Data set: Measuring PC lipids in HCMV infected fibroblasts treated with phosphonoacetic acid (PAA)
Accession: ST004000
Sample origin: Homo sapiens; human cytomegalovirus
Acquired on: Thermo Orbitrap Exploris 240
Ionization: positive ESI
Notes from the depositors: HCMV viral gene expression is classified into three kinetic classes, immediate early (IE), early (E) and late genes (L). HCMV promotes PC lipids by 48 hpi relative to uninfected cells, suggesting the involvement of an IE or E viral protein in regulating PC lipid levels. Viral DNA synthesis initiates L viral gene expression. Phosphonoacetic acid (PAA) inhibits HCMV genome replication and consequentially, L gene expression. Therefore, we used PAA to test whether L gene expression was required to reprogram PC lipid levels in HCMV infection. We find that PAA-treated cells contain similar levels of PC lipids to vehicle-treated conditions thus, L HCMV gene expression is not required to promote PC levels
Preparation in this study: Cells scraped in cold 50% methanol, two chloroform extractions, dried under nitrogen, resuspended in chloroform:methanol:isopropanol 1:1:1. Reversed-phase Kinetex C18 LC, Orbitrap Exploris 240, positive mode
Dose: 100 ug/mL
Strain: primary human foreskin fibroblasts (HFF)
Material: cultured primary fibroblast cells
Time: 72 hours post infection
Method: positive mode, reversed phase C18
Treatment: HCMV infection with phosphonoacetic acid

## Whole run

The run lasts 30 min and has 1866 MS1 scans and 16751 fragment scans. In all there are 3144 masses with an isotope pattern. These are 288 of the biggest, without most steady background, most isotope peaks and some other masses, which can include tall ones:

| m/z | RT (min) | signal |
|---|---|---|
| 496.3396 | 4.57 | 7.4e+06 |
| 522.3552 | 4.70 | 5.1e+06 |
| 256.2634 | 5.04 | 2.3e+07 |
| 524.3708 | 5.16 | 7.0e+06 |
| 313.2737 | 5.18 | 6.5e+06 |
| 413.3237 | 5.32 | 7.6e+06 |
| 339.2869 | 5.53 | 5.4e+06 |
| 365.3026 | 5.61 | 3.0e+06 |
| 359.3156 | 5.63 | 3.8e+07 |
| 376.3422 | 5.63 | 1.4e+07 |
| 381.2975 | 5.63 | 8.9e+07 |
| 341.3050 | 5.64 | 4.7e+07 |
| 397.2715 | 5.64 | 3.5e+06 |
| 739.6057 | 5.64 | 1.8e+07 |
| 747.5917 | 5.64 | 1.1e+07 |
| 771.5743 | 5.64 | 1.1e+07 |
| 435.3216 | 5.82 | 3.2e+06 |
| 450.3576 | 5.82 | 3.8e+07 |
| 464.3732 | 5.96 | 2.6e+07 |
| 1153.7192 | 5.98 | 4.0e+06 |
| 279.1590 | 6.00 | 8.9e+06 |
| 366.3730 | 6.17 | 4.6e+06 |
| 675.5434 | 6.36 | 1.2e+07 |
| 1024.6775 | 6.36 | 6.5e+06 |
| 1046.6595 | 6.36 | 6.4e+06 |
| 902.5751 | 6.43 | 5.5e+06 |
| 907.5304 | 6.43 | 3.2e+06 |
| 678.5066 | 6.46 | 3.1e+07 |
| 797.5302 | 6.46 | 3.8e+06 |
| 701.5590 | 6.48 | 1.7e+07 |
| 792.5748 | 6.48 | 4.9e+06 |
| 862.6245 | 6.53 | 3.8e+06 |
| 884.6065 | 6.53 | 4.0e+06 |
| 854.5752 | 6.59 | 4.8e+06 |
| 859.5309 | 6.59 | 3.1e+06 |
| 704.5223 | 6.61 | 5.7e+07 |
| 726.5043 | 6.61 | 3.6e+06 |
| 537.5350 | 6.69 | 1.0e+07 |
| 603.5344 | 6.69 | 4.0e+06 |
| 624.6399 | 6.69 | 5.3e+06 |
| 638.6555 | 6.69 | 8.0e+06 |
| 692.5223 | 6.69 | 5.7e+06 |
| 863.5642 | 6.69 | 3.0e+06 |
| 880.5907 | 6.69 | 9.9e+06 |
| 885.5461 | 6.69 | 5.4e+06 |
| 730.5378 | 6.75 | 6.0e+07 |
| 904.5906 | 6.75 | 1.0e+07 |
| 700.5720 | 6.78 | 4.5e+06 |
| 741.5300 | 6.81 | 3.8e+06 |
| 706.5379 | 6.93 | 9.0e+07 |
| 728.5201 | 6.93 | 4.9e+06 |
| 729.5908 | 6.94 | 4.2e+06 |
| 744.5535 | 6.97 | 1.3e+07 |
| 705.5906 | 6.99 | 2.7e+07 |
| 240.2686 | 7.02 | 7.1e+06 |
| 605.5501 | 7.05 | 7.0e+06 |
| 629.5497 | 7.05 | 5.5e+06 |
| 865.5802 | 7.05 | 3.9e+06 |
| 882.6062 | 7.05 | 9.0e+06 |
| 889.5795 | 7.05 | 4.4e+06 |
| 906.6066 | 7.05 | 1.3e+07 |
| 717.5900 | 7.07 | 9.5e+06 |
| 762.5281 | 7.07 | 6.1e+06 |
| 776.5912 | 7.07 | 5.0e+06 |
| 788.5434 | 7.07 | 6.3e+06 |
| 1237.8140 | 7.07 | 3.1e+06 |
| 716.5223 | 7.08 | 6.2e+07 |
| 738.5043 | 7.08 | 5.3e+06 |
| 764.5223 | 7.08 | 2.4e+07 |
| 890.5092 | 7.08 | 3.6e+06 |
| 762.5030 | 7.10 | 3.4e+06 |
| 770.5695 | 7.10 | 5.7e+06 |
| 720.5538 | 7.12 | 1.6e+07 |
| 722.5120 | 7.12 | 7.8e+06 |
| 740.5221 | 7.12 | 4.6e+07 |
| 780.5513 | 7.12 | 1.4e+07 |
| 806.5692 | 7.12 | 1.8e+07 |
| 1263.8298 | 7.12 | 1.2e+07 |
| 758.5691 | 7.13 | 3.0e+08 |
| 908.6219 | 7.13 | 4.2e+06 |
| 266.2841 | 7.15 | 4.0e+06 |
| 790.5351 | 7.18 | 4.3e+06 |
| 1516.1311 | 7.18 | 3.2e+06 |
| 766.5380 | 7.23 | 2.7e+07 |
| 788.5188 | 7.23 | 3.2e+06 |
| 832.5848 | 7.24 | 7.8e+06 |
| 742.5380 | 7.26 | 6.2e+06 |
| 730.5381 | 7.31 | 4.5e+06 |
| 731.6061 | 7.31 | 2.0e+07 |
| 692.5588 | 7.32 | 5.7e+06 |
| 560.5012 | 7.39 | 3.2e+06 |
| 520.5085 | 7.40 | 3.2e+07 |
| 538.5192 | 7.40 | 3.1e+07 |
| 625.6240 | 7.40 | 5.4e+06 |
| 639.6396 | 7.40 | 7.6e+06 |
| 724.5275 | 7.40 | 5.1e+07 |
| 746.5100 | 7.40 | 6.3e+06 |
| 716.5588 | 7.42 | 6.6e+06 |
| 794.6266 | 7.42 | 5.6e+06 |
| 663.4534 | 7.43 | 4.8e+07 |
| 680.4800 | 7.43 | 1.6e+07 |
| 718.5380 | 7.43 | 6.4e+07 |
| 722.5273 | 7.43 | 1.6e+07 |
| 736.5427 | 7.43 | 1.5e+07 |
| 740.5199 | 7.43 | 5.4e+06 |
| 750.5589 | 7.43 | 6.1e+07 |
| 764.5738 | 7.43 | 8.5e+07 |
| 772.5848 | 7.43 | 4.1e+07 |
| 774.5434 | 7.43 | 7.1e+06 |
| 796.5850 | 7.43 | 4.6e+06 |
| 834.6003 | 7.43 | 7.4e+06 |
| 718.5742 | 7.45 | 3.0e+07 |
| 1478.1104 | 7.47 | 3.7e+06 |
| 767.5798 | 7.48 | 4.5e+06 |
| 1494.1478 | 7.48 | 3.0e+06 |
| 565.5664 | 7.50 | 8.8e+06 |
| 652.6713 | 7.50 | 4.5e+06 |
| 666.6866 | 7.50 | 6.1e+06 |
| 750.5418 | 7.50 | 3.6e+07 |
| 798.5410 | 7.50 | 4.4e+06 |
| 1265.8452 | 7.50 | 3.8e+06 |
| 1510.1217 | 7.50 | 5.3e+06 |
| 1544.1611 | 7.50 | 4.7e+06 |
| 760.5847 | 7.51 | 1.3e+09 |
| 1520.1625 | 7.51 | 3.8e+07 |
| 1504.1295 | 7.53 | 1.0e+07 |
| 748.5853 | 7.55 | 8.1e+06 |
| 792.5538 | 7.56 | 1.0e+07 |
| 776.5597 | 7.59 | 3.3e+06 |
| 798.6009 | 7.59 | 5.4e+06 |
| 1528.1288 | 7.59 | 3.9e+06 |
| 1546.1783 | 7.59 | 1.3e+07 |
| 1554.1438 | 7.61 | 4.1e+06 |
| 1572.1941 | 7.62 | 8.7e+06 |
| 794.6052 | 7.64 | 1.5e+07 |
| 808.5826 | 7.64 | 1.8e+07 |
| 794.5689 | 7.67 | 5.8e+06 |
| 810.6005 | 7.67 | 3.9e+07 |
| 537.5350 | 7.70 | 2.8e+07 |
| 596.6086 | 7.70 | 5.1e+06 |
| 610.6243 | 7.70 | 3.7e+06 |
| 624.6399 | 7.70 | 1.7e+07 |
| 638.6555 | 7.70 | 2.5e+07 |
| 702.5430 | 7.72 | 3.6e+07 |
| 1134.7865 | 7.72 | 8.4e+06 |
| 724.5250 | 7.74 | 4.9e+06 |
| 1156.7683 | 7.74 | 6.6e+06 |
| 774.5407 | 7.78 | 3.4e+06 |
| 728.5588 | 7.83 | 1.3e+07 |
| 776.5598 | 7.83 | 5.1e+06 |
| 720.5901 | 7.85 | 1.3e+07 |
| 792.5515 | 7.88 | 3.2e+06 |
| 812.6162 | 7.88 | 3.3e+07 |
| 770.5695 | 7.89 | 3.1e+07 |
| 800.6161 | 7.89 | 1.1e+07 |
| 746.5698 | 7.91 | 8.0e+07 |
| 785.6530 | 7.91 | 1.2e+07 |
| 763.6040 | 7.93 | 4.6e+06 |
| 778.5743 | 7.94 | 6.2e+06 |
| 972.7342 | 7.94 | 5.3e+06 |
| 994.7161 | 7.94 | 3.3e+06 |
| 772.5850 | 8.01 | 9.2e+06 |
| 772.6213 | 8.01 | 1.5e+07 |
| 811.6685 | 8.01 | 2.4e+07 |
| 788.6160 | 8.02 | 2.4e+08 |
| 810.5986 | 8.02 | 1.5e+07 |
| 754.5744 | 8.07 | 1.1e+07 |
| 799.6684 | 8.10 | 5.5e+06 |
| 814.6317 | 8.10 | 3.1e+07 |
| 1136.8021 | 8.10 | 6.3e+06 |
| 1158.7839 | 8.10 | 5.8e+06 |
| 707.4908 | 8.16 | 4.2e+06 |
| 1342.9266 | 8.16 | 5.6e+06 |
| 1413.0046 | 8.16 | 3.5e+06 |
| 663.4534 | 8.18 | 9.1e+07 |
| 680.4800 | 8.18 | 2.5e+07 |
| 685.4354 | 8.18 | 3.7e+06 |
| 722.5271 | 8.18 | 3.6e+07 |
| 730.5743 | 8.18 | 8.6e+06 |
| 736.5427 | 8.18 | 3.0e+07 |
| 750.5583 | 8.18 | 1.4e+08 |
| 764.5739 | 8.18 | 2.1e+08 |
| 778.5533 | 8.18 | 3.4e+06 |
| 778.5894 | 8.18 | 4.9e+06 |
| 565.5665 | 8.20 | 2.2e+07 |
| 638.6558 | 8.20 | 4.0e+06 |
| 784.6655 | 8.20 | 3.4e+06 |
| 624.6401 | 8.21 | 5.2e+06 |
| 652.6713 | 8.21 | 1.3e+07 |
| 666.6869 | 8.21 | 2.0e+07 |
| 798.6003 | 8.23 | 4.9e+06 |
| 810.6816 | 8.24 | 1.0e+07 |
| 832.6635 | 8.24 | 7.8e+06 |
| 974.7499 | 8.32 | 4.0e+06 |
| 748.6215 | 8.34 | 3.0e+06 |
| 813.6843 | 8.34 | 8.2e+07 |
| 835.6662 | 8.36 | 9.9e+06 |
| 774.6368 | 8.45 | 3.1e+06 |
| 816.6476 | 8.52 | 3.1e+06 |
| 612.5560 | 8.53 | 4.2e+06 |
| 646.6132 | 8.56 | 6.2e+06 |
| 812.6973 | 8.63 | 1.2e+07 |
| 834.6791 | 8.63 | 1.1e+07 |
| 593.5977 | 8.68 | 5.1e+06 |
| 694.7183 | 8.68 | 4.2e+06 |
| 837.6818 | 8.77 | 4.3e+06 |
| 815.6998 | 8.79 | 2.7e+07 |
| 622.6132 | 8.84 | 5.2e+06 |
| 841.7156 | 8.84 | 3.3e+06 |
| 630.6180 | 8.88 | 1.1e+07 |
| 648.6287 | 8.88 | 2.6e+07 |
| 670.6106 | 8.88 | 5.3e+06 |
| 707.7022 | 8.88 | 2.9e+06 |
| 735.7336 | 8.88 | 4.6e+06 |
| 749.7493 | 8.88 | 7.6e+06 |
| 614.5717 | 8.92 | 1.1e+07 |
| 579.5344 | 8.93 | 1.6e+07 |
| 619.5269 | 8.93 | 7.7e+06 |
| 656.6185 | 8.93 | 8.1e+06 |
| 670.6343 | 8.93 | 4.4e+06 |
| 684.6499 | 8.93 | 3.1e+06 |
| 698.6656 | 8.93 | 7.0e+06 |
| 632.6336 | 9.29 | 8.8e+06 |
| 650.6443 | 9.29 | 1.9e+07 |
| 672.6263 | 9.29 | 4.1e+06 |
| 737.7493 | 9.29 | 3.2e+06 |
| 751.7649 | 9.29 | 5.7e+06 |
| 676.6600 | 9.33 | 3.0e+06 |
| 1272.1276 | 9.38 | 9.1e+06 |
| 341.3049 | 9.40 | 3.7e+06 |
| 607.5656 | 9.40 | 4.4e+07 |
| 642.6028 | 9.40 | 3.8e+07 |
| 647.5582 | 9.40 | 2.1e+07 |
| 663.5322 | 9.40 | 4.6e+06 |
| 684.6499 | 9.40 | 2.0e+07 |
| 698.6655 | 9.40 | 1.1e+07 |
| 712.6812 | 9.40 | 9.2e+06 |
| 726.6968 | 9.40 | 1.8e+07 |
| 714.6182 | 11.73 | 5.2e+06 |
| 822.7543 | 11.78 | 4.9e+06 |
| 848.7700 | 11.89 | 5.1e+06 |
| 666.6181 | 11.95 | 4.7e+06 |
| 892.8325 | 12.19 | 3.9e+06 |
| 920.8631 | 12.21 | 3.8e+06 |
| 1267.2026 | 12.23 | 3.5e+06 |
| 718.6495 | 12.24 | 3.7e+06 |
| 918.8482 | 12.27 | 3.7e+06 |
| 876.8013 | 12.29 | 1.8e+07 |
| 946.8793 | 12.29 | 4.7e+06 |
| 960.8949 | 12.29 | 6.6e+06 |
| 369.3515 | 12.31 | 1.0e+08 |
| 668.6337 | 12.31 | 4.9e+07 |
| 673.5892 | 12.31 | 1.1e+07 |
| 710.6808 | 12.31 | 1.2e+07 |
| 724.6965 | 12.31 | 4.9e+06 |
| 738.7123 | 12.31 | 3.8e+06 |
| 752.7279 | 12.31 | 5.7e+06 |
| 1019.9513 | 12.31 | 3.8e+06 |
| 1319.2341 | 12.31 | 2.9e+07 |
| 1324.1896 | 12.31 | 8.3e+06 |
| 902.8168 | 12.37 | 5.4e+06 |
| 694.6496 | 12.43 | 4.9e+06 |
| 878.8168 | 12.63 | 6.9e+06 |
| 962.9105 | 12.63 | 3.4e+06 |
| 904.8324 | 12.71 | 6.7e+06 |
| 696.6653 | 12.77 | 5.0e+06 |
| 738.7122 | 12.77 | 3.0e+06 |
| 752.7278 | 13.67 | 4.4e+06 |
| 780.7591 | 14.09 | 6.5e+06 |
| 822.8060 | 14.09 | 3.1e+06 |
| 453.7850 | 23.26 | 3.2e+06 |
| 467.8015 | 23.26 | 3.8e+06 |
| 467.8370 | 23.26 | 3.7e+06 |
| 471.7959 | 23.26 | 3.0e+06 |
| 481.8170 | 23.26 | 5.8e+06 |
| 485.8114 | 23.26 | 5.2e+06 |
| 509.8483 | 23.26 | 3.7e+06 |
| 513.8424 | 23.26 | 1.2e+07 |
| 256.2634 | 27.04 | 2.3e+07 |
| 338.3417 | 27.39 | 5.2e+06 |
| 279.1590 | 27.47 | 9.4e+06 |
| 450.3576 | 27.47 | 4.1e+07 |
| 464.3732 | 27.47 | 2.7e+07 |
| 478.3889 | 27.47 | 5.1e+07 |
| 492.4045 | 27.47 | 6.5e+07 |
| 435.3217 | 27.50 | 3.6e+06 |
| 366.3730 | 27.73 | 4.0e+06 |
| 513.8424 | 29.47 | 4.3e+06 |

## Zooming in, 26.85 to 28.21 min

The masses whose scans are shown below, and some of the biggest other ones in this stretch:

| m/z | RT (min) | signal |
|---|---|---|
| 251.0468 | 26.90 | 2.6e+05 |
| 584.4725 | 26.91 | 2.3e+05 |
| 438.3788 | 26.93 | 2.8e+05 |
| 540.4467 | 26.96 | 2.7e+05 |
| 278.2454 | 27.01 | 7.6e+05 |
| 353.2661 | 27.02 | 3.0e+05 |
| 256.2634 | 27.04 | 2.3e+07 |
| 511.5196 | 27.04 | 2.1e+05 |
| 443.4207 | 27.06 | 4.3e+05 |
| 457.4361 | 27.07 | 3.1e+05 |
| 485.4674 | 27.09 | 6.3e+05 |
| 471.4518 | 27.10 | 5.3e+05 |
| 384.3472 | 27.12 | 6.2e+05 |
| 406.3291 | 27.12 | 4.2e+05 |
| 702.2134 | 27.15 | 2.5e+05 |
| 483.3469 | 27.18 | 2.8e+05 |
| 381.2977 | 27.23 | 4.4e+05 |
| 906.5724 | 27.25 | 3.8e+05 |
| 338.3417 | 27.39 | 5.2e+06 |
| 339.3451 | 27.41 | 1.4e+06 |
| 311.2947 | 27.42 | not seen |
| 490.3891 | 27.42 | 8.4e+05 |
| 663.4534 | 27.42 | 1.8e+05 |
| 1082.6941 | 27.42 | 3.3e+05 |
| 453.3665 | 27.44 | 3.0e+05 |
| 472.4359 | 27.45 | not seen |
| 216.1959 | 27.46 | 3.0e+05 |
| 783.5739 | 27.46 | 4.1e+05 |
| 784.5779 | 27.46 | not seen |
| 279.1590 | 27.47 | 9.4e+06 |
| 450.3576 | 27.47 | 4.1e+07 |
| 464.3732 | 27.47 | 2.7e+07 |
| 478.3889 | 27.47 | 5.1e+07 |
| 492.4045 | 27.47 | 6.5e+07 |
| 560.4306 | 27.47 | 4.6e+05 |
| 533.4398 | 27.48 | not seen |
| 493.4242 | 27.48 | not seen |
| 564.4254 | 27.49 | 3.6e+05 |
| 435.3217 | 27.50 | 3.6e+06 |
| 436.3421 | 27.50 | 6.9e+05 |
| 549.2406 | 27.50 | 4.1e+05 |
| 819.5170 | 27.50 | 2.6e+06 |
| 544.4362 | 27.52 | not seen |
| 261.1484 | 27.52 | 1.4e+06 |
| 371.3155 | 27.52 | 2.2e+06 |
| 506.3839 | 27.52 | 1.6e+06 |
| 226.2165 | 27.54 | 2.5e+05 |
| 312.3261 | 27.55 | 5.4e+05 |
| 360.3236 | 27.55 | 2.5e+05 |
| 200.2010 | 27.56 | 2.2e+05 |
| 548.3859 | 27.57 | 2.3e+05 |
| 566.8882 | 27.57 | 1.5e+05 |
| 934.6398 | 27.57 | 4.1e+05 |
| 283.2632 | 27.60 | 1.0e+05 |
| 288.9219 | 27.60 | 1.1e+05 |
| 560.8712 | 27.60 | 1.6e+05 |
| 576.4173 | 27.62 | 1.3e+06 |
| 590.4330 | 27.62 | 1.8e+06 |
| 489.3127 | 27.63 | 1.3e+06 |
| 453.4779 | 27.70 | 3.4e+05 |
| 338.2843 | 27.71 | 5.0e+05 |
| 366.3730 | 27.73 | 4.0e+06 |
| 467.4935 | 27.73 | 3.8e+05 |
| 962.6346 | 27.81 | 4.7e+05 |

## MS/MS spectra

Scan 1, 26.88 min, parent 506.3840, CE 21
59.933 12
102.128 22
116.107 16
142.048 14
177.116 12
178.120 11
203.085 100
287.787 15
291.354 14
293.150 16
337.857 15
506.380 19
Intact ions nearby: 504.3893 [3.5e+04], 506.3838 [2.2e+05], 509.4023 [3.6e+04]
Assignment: Best ion formula, uncertain: C30H52NO5+. Estimated probability 0.66.
Assigned peaks: 506.380: C30H52NO5+ (precursor) | 203.085: C16H11+ | 116.107: C6H14NO+ | 102.128: C6H16N+

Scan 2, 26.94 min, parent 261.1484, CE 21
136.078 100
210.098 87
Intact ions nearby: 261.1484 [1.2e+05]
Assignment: The ion is C16H21O3+. Another ion of the same compound would help confirm this.

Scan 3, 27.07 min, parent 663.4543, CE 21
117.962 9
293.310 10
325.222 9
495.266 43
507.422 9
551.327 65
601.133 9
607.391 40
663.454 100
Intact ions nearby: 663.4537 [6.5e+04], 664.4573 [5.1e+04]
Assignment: Likely Tris(2,4-di-tert-butylphenyl)phosphate, CC(C)(C)c1ccc(OP(=O)(Oc2ccc(C(C)(C)C)cc2C(C)(C)C)Oc2ccc(C(C)(C)C)cc2C(C)(C)C)c(C(C)(C)C)c1 or a close isomer (C42H63O4P, [M+H]+). Estimated probability 0.72.
Assigned peaks: 663.454: C42H64O4P+ (precursor) | 607.391: C38H56O4P+ | 551.327: C34H48O4P+ | 495.266: C30H40O4P+
Structure candidates for C42H63O4P [M+H]+, most likely first: Tris(2,4-di-tert-butylphenyl)phosphate, CC(C)(C)c1ccc(OP(=O)(Oc2ccc(C(C)(C)C)cc2C(C)(C)C)Oc2ccc(C(C)(C)C)cc2C(C)(C)C)c(C(C)(C)C)c1 (0.38) | tris(3,5-ditert-butylphenyl) phosphate, CC(C)(C)c1cc(OP(=O)(Oc2cc(C(C)(C)C)cc(C(C)(C)C)c2)Oc2cc(C(C)(C)C)cc(C(C)(C)C)c2)cc(C(C)(C)C)c1 (0.04) | something else (0.58)

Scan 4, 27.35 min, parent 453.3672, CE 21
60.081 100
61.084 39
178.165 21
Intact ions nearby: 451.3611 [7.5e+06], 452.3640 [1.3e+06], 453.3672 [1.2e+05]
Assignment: Best ion formula, uncertain: C26H49N2O4+. Another ion of the same compound would help confirm this. Estimated probability 0.64.
Assigned peaks: 60.081: C3H10N+

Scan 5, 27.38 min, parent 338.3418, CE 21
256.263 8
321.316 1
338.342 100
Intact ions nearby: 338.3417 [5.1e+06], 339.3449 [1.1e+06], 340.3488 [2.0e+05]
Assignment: C22H44NO+; most likely C22H43NO as [M+H]+. No structure assigned. Estimated probability 0.89.
Assigned peaks: 338.342: C22H44NO+ (precursor) | 321.316: C22H41O+ | 256.263: C16H34NO+

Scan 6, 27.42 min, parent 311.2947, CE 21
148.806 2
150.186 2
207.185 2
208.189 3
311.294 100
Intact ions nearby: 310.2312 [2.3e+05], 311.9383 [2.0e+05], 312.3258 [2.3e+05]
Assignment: Best ion formula, uncertain: C20H39O2+.

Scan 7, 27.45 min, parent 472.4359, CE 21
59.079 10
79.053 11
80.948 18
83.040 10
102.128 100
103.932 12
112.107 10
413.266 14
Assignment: Best ion formula, uncertain: C28H58NO4+. This scan alone may not settle the call. Estimated probability 0.79.
Assigned peaks: 102.128: C6H16N+

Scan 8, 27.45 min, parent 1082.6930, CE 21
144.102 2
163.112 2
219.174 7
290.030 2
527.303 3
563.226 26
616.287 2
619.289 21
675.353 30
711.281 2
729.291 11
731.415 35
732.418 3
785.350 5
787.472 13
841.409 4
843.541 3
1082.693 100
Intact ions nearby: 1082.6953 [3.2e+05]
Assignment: Unknown.

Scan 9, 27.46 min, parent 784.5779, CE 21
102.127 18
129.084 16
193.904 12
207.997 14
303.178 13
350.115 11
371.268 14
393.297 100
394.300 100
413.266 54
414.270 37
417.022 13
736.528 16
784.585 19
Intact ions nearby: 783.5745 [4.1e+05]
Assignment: Best ion formula, uncertain: C46H80NaO8+. The selected precursor is its M+1 isotope peak.

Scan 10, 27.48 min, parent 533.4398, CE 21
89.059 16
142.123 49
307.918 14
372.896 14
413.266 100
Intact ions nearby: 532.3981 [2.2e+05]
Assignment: Unassigned.

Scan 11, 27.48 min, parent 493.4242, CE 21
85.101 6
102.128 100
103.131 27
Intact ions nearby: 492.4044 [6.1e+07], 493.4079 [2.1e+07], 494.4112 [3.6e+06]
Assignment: Unknown.

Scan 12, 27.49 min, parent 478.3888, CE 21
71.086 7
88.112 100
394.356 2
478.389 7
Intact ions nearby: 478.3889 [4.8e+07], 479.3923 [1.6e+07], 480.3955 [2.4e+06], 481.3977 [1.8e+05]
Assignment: Best ion formula, uncertain: C29H52NO4+. This scan alone may not settle the call. Estimated probability 0.83.
Assigned peaks: 478.389: C29H52NO4+ (precursor) | 88.112: C5H14N+ | 71.086: C5H11+

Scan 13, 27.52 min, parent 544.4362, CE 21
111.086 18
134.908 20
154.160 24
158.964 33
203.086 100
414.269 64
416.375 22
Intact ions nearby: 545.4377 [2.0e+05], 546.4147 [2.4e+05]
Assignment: Best ion formula, uncertain: C34H58NO4+.

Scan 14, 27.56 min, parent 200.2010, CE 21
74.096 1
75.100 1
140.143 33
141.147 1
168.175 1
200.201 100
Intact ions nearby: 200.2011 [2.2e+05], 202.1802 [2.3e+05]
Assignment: C12H26NO+; most likely C12H25NO as [M+H]+. No structure assigned. Estimated probability 0.88.
Assigned peaks: 200.201: C12H26NO+ (precursor) | 140.143: C9H18N+

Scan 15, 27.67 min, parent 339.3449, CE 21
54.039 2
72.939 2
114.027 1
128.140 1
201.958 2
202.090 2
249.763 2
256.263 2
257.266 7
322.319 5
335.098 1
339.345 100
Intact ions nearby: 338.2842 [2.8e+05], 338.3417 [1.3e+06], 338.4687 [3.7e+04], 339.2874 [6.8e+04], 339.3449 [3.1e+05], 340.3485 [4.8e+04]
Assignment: The ion is C22H44NO+. The selected precursor is its M+1 isotope peak.

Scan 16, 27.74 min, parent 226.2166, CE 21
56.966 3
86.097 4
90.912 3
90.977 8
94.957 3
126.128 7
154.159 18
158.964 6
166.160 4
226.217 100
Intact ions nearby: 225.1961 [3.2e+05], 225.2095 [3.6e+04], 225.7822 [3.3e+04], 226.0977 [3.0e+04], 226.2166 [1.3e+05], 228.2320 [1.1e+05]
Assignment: The ion is C14H28NO+. This scan alone may not settle the call. Estimated probability 0.97.
Assigned peaks: 226.217: C14H28NO+ (precursor) | 166.160: C11H20N+ | 154.159: C10H20N+ | 126.128: C8H16N+ | 86.097: C5H12N+

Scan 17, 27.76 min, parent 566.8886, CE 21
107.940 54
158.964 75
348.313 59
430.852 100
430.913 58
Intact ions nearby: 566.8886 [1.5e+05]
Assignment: Reads as salt cluster ion. Estimated probability 0.65.

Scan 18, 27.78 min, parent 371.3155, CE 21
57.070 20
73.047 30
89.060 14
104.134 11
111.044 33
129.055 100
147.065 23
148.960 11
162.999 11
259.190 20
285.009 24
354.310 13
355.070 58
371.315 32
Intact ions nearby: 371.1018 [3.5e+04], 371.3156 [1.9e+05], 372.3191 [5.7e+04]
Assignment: Likely Di(2-ethylhexyl) adipate, CCCCC(CC)COC(=O)CCCCC(=O)OCC(CC)CCCC (C22H42O4, [M+H]+). Estimated probability 0.87.
Assigned peaks: 371.315: C22H43O4+ (precursor) | 259.190: C14H27O4+ (piece *OC(=O)CCCCC(=O)OCC(CC)CCCC) | 147.065: C6H11O4+ | 129.055: C6H9O3+ | 111.044: C6H7O2+ | 57.070: C4H9+ (piece *CCCC)
Structure candidates for C22H42O4 [M+H]+, most likely first: Di(2-ethylhexyl) adipate, CCCCC(CC)COC(=O)CCCCC(=O)OCC(CC)CCCC (0.87) | Dioctyl adipate, CCCCCCCCOC(=O)CCCCC(=O)OCCCCCCCC (0.03) | something else (0.10)

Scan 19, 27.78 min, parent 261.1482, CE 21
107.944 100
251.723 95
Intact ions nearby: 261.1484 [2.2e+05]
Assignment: Best ion formula, uncertain: C16H21O3+. This scan alone may not settle the call.

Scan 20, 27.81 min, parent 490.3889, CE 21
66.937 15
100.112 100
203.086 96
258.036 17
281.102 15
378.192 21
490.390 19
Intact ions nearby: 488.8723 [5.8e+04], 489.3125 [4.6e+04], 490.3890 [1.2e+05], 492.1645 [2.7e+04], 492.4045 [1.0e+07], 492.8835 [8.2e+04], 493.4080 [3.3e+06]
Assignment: C30H52NO4+; most likely C30H51NO4 as [M+H]+. No structure assigned. Estimated probability 0.70.
Assigned peaks: 490.390: C30H52NO4+ (precursor) | 203.086: C16H11+ | 100.112: C6H14N+
Structure candidates for C30H51NO4 [M+H]+, most likely first: CCCCCCNC(=O)CCC(C)C1CCC2C3C(O)CC4CC(O)CCC4(C)C3CC(=O)C12C (in silico) (0.13) | CC(CCC(=O)NC1CCCCC1)C1CCC2C3C(O)CC4CC(O)CCC4(C)C3CC(O)C12C (0.12) | something else (0.75)

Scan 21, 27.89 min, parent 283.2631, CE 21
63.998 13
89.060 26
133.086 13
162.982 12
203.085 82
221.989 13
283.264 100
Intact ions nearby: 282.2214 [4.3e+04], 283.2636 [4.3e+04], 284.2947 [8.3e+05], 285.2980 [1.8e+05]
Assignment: Not annotated.

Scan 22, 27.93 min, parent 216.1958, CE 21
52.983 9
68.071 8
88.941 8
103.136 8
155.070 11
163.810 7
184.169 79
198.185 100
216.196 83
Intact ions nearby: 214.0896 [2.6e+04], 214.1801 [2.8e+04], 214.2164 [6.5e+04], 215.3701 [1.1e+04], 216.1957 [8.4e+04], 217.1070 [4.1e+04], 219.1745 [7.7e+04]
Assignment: C12H26NO2+; most likely C12H25NO2 as [M+H]+. No structure assigned. Estimated probability 0.84.
Assigned peaks: 216.196: C12H26NO2+ (precursor) | 198.185: C12H24NO+ | 184.169: C11H22NO+

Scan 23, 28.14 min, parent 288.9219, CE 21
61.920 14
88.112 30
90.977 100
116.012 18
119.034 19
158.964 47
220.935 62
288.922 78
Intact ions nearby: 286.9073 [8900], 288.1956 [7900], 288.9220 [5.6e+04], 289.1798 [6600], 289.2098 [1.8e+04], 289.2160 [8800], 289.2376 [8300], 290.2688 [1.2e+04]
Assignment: Reads as inorganic or metal-containing ion. Estimated probability 0.80.

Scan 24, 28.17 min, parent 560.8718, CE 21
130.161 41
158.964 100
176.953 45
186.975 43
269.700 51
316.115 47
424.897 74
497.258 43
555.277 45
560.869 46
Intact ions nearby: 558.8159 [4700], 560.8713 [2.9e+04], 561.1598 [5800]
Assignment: Reads as inorganic or metal-containing ion. This scan alone may not settle the call. Estimated probability 0.78.

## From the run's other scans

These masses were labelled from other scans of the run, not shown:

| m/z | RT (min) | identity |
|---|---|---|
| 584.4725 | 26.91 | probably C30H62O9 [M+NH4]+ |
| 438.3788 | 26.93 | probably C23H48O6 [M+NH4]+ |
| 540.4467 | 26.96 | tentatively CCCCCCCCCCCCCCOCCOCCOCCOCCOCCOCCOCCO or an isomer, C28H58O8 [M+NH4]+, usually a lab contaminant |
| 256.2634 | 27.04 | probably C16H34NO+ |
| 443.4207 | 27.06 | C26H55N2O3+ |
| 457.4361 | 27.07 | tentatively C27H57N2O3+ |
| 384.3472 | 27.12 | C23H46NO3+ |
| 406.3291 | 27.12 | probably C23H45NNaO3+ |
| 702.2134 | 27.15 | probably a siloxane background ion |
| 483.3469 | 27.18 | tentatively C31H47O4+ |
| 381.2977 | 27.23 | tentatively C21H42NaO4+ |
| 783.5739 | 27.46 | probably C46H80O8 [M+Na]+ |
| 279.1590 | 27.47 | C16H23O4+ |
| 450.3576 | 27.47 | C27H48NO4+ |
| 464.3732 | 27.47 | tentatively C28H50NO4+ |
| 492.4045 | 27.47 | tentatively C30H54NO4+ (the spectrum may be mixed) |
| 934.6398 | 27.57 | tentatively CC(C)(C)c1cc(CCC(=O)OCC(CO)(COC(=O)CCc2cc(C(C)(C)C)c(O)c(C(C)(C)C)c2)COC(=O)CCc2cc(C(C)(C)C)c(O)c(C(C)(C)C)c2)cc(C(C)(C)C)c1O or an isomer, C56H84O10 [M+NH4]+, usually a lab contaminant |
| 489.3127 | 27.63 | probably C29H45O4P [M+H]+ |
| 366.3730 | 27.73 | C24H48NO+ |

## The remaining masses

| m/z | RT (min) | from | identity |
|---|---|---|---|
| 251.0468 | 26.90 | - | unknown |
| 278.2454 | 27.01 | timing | probably [M+Na]+ of the molecule that gives 256.2634 (C16H33NO) |
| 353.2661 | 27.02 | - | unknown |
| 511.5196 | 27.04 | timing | probably [2M+H]+ of the molecule that gives 256.2634 (C16H33NO) |
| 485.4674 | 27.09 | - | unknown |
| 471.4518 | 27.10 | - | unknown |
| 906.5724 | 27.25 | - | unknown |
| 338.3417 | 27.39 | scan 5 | probably C22H43NO [M+H]+ |
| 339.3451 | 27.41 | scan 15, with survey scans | probably an isotope peak of 338.3417 |
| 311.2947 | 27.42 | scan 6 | tentatively C20H39O2+ (not in the survey scan, so doubtful) |
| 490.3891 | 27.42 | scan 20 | probably C30H51NO4 [M+H]+ |
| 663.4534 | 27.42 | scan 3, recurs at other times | likely Tris(2,4-di-tert-butylphenyl)phosphate or an isomer, C42H63O4P [M+H]+, usually a lab contaminant (perhaps background, or a peak's tail) |
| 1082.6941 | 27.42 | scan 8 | unknown |
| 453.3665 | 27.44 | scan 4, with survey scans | probably an isotope peak of 450.3576, and not the ion that its scan alone suggests |
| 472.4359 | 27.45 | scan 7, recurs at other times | tentatively C28H58NO4+ (not in the survey scan, so doubtful) (perhaps background, or a peak's tail) |
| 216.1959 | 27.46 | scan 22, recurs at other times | probably C12H25NO2 [M+H]+ (perhaps background, or a peak's tail) |
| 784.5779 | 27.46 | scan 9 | perhaps an isotope peak of C46H80NaO8+ (not in the survey scan, so doubtful) |
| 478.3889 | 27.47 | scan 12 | tentatively C29H52NO4+ |
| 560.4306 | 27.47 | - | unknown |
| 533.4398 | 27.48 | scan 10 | unknown |
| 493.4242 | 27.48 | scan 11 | unknown |
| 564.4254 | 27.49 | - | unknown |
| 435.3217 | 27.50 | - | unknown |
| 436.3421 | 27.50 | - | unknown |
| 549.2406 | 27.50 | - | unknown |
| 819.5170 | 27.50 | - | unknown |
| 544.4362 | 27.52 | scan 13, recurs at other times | tentatively C34H58NO4+ (not in the survey scan, so doubtful) (perhaps background, or a peak's tail) |
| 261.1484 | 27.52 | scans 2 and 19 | probably C16H21O3+ |
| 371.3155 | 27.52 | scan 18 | likely Di(2-ethylhexyl) adipate, C22H42O4 [M+H]+, usually a lab contaminant |
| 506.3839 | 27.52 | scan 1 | tentatively C30H52NO5+ |
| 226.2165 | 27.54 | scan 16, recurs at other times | probably C14H28NO+ (perhaps background, or a peak's tail) |
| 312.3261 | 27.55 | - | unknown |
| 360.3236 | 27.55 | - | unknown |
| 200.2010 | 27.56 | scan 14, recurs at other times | probably C12H25NO [M+H]+ (perhaps background, or a peak's tail) |
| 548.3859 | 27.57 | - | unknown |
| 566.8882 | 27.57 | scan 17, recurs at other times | probably a salt cluster ion (perhaps background, or a peak's tail) |
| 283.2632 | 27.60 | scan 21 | unknown |
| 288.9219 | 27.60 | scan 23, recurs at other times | probably an inorganic or metal-containing ion (perhaps background, or a peak's tail) |
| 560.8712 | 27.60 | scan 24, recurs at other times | probably an inorganic or metal-containing ion (perhaps background, or a peak's tail) |
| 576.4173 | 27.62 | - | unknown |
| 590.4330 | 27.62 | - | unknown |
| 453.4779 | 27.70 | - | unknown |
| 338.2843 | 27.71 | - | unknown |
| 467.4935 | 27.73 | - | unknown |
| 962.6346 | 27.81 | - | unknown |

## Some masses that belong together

- At 27.04 min, 3 masses probably come from one molecule, C16H33NO: 256.2634 [M+H]+, 278.2454 [M+Na]+ and 511.5196 [2M+H]+.